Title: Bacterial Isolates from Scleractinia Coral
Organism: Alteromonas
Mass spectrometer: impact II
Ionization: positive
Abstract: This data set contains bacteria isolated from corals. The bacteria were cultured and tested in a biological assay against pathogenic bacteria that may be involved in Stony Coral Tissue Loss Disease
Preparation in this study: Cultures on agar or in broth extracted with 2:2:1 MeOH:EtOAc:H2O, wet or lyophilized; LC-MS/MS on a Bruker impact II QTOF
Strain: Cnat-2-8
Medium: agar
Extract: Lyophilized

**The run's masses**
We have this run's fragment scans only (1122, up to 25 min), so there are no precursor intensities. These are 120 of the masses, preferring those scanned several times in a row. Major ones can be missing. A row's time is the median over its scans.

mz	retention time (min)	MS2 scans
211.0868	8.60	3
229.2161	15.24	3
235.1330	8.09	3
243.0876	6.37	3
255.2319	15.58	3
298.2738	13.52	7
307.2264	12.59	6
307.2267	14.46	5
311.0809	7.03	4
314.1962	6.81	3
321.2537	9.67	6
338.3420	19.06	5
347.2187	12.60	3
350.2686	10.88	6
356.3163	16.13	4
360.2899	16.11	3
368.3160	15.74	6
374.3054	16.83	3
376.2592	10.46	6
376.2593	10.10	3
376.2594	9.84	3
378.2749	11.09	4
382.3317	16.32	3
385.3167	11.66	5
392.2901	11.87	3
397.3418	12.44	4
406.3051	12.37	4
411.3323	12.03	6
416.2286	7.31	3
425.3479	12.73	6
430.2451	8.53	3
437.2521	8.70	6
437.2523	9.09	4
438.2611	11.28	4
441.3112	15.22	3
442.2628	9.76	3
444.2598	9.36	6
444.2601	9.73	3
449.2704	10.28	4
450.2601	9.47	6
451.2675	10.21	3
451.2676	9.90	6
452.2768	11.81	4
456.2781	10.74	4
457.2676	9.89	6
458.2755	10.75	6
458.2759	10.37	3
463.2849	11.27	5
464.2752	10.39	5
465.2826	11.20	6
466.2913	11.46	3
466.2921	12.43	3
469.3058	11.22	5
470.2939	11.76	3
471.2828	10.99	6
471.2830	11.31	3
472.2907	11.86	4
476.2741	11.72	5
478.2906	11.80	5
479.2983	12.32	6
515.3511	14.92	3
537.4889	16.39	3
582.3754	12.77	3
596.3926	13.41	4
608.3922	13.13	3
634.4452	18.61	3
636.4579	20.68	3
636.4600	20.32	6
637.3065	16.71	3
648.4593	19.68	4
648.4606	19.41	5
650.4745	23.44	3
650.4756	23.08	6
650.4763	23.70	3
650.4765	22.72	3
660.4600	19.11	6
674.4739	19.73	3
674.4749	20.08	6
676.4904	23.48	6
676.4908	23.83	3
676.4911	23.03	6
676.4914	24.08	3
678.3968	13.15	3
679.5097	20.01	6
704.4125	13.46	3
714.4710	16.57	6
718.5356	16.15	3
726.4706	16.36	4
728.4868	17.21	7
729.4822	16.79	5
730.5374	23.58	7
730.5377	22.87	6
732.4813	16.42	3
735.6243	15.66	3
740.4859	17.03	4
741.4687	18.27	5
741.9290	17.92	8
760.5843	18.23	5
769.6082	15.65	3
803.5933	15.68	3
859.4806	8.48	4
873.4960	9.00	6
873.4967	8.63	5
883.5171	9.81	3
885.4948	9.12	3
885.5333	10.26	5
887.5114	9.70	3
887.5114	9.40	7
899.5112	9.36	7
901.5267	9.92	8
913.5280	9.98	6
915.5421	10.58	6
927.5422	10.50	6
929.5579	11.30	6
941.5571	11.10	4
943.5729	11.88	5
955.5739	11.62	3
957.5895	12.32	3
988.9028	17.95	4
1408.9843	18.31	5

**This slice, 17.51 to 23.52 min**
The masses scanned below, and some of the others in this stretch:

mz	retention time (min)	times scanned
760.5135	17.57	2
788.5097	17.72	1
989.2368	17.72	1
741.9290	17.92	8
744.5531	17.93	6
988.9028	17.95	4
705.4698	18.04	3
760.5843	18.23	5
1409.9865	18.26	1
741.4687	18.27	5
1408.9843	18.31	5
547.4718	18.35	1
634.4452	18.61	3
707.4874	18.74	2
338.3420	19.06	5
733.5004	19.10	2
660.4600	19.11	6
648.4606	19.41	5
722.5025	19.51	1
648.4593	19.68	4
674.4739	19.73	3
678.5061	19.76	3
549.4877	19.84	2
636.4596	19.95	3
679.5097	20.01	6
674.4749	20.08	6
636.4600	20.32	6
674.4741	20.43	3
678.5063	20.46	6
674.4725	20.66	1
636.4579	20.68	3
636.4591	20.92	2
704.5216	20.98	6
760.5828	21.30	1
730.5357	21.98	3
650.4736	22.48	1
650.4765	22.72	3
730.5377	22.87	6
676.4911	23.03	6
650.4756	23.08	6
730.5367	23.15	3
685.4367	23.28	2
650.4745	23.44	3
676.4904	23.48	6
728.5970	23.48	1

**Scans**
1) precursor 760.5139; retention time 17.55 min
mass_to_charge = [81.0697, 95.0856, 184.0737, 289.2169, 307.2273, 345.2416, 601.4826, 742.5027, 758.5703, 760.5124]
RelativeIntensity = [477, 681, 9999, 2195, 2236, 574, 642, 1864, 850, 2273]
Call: Tentative composition C40H75NO10P+. This scan alone may not settle the call. Confidence 0.73.
Annotated peaks: m/z 81.0697 C6H9+ | m/z 95.0856 C7H11+ | m/z 184.0737 C5H15NO4P+ | m/z 307.2273 C19H31O3+ | m/z 345.2416 C22H33O3+ | m/z 601.4826 C38H65O5+ | m/z 742.5027 C40H73NO9P+ loss of H2O | m/z 760.5124 C40H75NO10P+ (precursor)

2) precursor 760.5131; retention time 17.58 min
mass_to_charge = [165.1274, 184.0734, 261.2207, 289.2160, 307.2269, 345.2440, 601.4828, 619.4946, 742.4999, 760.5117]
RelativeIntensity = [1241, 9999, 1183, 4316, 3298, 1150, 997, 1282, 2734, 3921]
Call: Tentative composition C40H75NO10P+. Confidence 0.86.
Annotated peaks: m/z 165.1274 C11H17O+ | m/z 184.0734 C5H15NO4P+ | m/z 261.2207 C18H29O+ | m/z 289.2160 C19H29O2+ | m/z 307.2269 C19H31O3+ | m/z 345.2440 C25H31N+• | m/z 601.4828 C38H65O5+ | m/z 742.4999 C40H73NO9P+ loss of H2O | m/z 760.5117 C40H75NO10P+ (precursor)

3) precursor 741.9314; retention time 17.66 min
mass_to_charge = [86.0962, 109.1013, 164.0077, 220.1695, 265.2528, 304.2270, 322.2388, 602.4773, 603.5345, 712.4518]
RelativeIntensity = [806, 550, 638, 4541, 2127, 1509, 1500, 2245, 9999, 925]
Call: Small ions: 109.1013 C8H13+, 86.0962 C5H12N+.

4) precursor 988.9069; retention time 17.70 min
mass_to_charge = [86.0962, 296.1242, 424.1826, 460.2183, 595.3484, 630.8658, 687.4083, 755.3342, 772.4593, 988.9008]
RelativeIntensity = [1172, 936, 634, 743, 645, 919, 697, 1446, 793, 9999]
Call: Small ions: 86.0962 C5H12N+.

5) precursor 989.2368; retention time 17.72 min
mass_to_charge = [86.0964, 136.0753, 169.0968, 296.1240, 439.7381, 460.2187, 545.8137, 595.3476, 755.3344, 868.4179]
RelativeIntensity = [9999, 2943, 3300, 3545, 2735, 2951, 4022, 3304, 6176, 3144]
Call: Small ions: 169.0968 C8H13N2O2+, 136.0753 C8H10NO+, 86.0964 C5H12N+.

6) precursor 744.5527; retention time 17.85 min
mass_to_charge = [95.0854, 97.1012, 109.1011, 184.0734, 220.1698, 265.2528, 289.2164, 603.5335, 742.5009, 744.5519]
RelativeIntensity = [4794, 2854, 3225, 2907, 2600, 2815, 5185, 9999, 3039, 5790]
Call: Ion formula C41H79NO8P+; adduct and structure open. Confidence 1.00. Likely class: Glycerophospholipids.
Annotated peaks: m/z 95.0854 C7H11+ | m/z 97.1012 C7H13+ | m/z 109.1011 C8H13+ | m/z 184.0734 C5H15NO4P+ | m/z 220.1698 C14H22NO+ | m/z 265.2528 C18H33O+ | m/z 289.2164 C19H29O2+ | m/z 603.5335 C39H71O4+ | m/z 744.5519 C41H79NO8P+ (precursor)

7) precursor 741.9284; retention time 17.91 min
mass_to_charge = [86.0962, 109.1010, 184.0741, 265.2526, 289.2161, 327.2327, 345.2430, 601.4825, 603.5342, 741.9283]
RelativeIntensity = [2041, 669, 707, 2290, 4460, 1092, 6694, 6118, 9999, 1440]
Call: Small ions: 109.1010 C8H13+, 86.0962 C5H12N+.

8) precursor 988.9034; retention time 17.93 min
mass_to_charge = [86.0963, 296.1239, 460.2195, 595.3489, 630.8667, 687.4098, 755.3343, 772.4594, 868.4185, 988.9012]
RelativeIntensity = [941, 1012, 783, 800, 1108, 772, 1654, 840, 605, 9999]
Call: Small ions: 86.0963 C5H12N+.

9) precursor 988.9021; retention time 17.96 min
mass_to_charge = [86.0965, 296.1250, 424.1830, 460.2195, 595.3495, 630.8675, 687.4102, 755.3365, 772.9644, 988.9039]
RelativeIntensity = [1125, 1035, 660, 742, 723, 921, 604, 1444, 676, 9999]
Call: Small ions: 86.0965 C5H12N+.

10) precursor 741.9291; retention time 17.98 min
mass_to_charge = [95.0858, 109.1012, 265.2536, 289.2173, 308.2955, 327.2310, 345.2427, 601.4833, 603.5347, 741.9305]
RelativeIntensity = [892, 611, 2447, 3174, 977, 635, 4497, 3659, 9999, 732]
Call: Small ions: 109.1012 C8H13+, 95.0858 C7H11+.

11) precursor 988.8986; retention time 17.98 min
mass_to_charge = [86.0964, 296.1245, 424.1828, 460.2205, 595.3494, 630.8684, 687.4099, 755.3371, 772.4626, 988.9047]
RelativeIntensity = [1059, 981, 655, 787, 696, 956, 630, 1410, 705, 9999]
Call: Small ions: 86.0964 C5H12N+.

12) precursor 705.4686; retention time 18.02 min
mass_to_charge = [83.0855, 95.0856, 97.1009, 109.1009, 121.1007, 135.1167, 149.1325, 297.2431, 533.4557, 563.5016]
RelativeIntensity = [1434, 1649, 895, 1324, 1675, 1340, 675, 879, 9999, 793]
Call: C37H70O10P+; most likely C37H69O10P as [M+H]+. No structure assigned. Confidence 0.96.
Annotated peaks: m/z 83.0855 C6H11+ | m/z 95.0856 C7H11+ | m/z 97.1009 C7H13+ | m/z 109.1009 C8H13+ | m/z 121.1007 C9H13+ | m/z 135.1167 C10H15+ | m/z 149.1325 C11H17+ | m/z 533.4557 C34H61O4+ | m/z 563.5016 C36H67O4+

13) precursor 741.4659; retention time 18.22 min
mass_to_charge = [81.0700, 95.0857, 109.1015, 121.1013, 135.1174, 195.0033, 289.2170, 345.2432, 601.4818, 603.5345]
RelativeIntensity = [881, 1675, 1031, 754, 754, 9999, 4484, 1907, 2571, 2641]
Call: Tentative composition C38H71NaO10P+.
Annotated peaks: m/z 81.0700 C6H9+ | m/z 95.0857 C7H11+ | m/z 109.1015 C8H13+ | m/z 121.1013 C9H13+ | m/z 135.1174 C10H15+ | m/z 195.0033 C3H9NaO6P+

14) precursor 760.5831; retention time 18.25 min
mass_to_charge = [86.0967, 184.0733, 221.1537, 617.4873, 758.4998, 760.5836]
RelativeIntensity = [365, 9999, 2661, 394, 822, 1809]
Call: phosphatidylcholine; PC 34:1; C42H82NO8P; [M+H]+. Sum composition; the individual chains are not resolved.
Annotated peaks: m/z 184.0733 C5H15NO4P+ | m/z 221.1537 C14H21O2+ | m/z 760.5836 C42H83NO8P+ (precursor)

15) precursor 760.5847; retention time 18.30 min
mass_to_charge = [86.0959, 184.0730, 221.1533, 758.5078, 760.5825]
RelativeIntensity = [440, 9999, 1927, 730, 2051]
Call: C42H83NO8P+; most likely C42H82NO8P as [M+H]+. No structure assigned. Confidence 0.95.
Annotated peaks: m/z 86.0959 C5H12N+ | m/z 184.0730 C5H15NO4P+ | m/z 221.1533 C14H21O2+ | m/z 760.5825 C42H83NO8P+ (precursor)

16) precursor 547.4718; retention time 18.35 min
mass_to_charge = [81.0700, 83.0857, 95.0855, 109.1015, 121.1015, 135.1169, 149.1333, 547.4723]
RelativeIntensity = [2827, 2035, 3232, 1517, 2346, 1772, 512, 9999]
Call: Ion formula C35H63O4+; adduct and structure open. Confidence 0.95. Likely class: Glycerolipids. This scan alone may not settle the call.
Annotated peaks: m/z 81.0700 C6H9+ | m/z 83.0857 C6H11+ | m/z 95.0855 C7H11+ | m/z 109.1015 C8H13+ | m/z 121.1015 C9H13+ | m/z 135.1169 C10H15+ | m/z 547.4723 C35H63O4+ (precursor)

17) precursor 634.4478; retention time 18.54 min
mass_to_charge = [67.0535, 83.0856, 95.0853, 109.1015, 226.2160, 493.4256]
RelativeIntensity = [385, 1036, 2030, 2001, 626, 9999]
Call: Candidate ion formulas, none certain: C40H60NO5+, score 0.28. Small ions: 109.1015 C8H13+, 95.0853 C7H11+, 83.0856 C6H11+.

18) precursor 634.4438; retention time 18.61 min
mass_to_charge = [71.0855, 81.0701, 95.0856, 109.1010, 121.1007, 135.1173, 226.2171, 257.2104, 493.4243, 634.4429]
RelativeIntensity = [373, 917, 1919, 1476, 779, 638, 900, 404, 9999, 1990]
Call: Lipid: PE 28:1 (C33H64NO8P, [M+H]+).
Annotated peaks: m/z 81.0701 C6H9+ | m/z 95.0856 C7H11+ | m/z 109.1010 C8H13+ | m/z 121.1007 C9H13+ | m/z 135.1173 C10H15+ | m/z 226.2171 C14H28NO+ | m/z 257.2104 C15H29O3+ | m/z 493.4243 C31H57O4+ | m/z 634.4429 C33H65NO8P+ (precursor)

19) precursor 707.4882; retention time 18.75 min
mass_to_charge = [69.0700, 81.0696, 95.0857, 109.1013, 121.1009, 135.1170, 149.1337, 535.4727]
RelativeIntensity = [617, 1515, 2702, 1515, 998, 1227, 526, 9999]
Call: C37H72O10P+; most likely C37H71O10P as [M+H]+. No structure assigned. Confidence 0.98. Likely class: Glycerophospholipids.
Annotated peaks: m/z 69.0700 C5H9+ | m/z 81.0696 C6H9+ | m/z 95.0857 C7H11+ | m/z 109.1013 C8H13+ | m/z 121.1009 C9H13+ | m/z 135.1170 C10H15+ | m/z 535.4727 C34H63O4+

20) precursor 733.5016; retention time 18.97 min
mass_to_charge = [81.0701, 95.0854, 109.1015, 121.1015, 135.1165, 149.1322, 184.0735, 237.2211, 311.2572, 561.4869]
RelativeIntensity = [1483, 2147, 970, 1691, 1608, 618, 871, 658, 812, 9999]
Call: Tentative composition C39H74O10P+.
Annotated peaks: m/z 81.0701 C6H9+ | m/z 95.0854 C7H11+ | m/z 109.1015 C8H13+ | m/z 121.1015 C9H13+ | m/z 135.1165 C10H15+ | m/z 149.1322 C11H17+ | m/z 237.2211 C16H29O+ | m/z 311.2572 C19H35O3+ | m/z 561.4869 C36H65O4+

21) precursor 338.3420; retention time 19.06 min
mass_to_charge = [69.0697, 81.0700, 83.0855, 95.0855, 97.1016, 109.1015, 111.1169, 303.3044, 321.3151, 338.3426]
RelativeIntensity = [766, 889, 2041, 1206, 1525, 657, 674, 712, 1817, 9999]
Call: Tentatively the lipid FA 22:1 amide (C22H43NO, [M+H]+). Confidence 0.55.
Annotated peaks: m/z 69.0697 C5H9+ | m/z 81.0700 C6H9+ | m/z 83.0855 C6H11+ | m/z 95.0855 C7H11+ | m/z 97.1016 C7H13+ | m/z 109.1015 C8H13+ | m/z 111.1169 C8H15+ | m/z 303.3044 C22H39+ loss of H2O + NH3 | m/z 321.3151 C22H41O+ loss of NH3 | m/z 338.3426 C22H44NO+ (precursor)

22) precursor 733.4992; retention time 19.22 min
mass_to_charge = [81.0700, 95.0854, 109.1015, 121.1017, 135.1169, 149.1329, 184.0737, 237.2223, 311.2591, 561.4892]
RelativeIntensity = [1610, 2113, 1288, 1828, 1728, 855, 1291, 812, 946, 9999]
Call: Ion formula C39H74O10P+; adduct and structure open.

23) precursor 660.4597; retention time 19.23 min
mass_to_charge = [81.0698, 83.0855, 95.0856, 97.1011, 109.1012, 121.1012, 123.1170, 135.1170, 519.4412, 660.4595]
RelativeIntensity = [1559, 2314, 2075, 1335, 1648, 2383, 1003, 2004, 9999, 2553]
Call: Level 3: PE 30:2 | C35H66NO8P | [M+H]+.
Annotated peaks: m/z 81.0698 C6H9+ | m/z 83.0855 C6H11+ | m/z 95.0856 C7H11+ | m/z 97.1011 C7H13+ | m/z 109.1012 C8H13+ | m/z 121.1012 C9H13+ | m/z 123.1170 C9H15+ | m/z 135.1170 C10H15+ | m/z 519.4412 C33H59O4+ | m/z 660.4595 C35H67NO8P+ (precursor)

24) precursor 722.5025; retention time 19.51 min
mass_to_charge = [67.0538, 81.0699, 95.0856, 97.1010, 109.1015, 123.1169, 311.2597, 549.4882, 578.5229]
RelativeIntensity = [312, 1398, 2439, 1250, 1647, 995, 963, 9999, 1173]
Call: Small ions: 123.1169 C9H15+, 109.1015 C8H13+, 97.1010 C7H13+, 95.0856 C7H11+, 81.0699 C6H9+.

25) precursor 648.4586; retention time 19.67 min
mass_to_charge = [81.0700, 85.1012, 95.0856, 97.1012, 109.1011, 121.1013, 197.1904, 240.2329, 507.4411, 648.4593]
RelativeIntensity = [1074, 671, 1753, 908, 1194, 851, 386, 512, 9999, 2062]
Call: PE 29:1, C34H66NO8P, [M+H]+; phosphatidylethanolamine by its class-specific fragments. Sum composition; the individual chains are not resolved.
Annotated peaks: m/z 81.0700 C6H9+ | m/z 85.1012 C6H13+ | m/z 95.0856 C7H11+ | m/z 97.1012 C7H13+ | m/z 109.1011 C8H13+ | m/z 121.1013 C9H13+ | m/z 507.4411 C32H59O4+ | m/z 648.4593 C34H67NO8P+ (precursor)

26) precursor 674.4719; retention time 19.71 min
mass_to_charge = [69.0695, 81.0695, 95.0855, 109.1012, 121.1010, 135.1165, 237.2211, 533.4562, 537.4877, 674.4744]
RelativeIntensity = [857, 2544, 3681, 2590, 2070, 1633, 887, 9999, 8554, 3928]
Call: Small ions: 135.1165 C10H15+, 121.1010 C9H13+, 109.1012 C8H13+, 95.0855 C7H11+, 81.0695 C6H9+, 69.0695 C5H9+.

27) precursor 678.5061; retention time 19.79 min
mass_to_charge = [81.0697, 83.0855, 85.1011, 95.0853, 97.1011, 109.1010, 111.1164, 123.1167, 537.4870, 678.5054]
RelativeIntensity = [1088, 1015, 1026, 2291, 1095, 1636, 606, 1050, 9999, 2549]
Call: Lipid: PE 31:0 (C36H72NO8P, [M+H]+).
Annotated peaks: m/z 81.0697 C6H9+ | m/z 83.0855 C6H11+ | m/z 85.1011 C6H13+ | m/z 95.0853 C7H11+ | m/z 97.1011 C7H13+ | m/z 109.1010 C8H13+ | m/z 111.1164 C8H15+ | m/z 123.1167 C9H15+ | m/z 537.4870 C34H65O4+ | m/z 678.5054 C36H73NO8P+ (precursor)

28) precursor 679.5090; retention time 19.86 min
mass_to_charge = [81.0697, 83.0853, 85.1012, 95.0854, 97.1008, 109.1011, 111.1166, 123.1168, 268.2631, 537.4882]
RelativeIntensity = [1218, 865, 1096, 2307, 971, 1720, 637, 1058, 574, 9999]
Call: Tentative composition C36H73NO8P+. What was isolated is the M+1 isotope of that ion. Confidence 0.77.

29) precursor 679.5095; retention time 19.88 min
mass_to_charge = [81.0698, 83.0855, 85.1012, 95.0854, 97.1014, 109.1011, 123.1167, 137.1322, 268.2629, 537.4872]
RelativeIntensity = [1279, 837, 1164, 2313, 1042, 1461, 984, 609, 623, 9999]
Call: Ion formula C36H73NO8P+; adduct and structure open. Confidence 0.93. Likely class: Glycerophospholipids. What was isolated is the M+1 isotope of that ion.

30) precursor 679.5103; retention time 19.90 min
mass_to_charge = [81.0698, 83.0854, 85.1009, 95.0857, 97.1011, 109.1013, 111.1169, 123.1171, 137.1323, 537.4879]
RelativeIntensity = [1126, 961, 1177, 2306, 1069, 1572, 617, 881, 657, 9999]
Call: Ion formula C36H73NO8P+; adduct and structure open. Confidence 0.92. Likely class: Glycerophospholipids. What was isolated is the M+1 isotope of that ion.

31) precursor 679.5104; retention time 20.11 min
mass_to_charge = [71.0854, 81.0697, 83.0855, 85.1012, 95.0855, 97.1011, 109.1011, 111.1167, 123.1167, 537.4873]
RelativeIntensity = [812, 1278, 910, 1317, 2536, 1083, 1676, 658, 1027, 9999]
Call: Ion formula C36H73NO8P+; adduct and structure open. Confidence 0.98. Likely class: Glycerophospholipids. What was isolated is the M+1 isotope of that ion.

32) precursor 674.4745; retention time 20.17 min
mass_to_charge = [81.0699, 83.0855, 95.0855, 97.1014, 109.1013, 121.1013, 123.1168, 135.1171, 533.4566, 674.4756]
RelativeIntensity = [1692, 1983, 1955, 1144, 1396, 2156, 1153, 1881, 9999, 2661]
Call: Lipid: PE 31:2 (C36H68NO8P, [M+H]+).
Annotated peaks: m/z 81.0699 C6H9+ | m/z 83.0855 C6H11+ | m/z 95.0855 C7H11+ | m/z 97.1014 C7H13+ | m/z 109.1013 C8H13+ | m/z 121.1013 C9H13+ | m/z 123.1168 C9H15+ | m/z 135.1171 C10H15+ | m/z 533.4566 C34H61O4+ | m/z 674.4756 C36H69NO8P+ (precursor)

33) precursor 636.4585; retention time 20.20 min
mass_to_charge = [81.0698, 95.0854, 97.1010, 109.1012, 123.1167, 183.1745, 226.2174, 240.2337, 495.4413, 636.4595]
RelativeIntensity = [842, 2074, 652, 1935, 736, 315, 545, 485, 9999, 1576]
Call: Lipid: PE 28:0 (C33H66NO8P, [M+H]+). Sum composition; the individual chains are not resolved.
Annotated peaks: m/z 81.0698 C6H9+ | m/z 95.0854 C7H11+ | m/z 97.1010 C7H13+ | m/z 109.1012 C8H13+ | m/z 123.1167 C9H15+ | m/z 495.4413 C31H59O4+ | m/z 636.4595 C33H67NO8P+ (precursor)

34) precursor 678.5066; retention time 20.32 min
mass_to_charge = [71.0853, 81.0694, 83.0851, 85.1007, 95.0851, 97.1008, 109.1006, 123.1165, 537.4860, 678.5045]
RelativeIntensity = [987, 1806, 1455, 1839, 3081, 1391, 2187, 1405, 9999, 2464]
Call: [M+H]+ of PE 31:0, C36H72NO8P (rule-based lipid annotation). Only the total of carbons and double bonds is known.
Annotated peaks: m/z 71.0853 C5H11+ | m/z 81.0694 C6H9+ | m/z 83.0851 C6H11+ | m/z 85.1007 C6H13+ | m/z 95.0851 C7H11+ | m/z 97.1008 C7H13+ | m/z 109.1006 C8H13+ | m/z 123.1165 C9H15+ | m/z 537.4860 C34H65O4+ | m/z 678.5045 C36H73NO8P+ (precursor)

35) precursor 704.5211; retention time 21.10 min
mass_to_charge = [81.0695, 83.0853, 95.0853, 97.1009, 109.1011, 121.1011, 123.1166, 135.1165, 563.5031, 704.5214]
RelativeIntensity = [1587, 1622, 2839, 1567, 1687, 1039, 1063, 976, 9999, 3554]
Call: Lipid: PE 33:1 (C38H74NO8P, [M+H]+).
Annotated peaks: m/z 81.0695 C6H9+ | m/z 83.0853 C6H11+ | m/z 95.0853 C7H11+ | m/z 97.1009 C7H13+ | m/z 109.1011 C8H13+ | m/z 121.1011 C9H13+ | m/z 123.1166 C9H15+ | m/z 135.1165 C10H15+ | m/z 563.5031 C36H67O4+ | m/z 704.5214 C38H75NO8P+ (precursor)

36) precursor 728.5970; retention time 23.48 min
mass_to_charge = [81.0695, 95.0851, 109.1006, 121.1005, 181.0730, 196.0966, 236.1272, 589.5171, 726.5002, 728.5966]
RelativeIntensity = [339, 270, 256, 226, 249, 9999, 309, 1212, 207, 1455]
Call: Candidate ion formulas, none certain: C42H83NO6P+, score 0.29.

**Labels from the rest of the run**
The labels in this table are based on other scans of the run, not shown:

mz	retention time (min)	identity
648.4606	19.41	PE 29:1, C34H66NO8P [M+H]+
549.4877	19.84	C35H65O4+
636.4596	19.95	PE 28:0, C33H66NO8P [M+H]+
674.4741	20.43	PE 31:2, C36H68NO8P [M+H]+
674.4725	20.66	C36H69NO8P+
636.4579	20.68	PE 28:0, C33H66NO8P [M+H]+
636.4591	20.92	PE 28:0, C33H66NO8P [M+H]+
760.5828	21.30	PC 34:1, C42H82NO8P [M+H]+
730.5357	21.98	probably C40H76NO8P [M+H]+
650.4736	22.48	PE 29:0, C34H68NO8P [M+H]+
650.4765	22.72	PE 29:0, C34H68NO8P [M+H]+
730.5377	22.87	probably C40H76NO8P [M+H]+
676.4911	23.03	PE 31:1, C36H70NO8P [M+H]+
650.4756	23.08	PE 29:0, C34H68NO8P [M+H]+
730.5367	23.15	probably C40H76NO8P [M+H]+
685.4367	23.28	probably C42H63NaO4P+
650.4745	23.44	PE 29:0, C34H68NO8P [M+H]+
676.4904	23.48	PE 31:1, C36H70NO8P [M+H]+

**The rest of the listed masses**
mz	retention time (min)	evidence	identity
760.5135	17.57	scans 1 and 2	tentatively C40H75NO10P+
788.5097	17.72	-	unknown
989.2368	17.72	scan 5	unknown
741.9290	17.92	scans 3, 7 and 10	unknown
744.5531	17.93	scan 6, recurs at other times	C41H79NO8P+ (perhaps background, or a peak's tail)
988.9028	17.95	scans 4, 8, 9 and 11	unknown
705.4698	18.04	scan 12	probably C37H69O10P [M+H]+
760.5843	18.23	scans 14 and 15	PC 34:1, C42H82NO8P [M+H]+
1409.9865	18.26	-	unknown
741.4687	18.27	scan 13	tentatively C38H71NaO10P+
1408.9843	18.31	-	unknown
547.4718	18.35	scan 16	probably C35H63O4+
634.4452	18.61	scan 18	PE 28:1, C33H64NO8P [M+H]+
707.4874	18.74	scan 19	probably C37H71O10P [M+H]+
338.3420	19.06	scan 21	tentatively FA 22:1 amide, C22H43NO [M+H]+, usually a lab contaminant
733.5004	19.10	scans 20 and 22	tentatively C39H74O10P+
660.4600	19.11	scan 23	PE 30:2, C35H66NO8P [M+H]+
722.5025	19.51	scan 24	unknown
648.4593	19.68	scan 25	PE 29:1, C34H66NO8P [M+H]+
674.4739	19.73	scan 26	unknown
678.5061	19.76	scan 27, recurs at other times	PE 31:0, C36H72NO8P [M+H]+ (perhaps background, or a peak's tail)
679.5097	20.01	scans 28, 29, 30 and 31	perhaps an isotope peak of C36H73NO8P+
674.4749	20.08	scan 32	PE 31:2, C36H68NO8P [M+H]+
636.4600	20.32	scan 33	PE 28:0, C33H66NO8P [M+H]+
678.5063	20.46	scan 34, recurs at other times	PE 31:0, C36H72NO8P [M+H]+ (perhaps background, or a peak's tail)
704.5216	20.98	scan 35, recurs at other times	PE 33:1, C38H74NO8P [M+H]+ (perhaps background, or a peak's tail)
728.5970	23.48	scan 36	unknown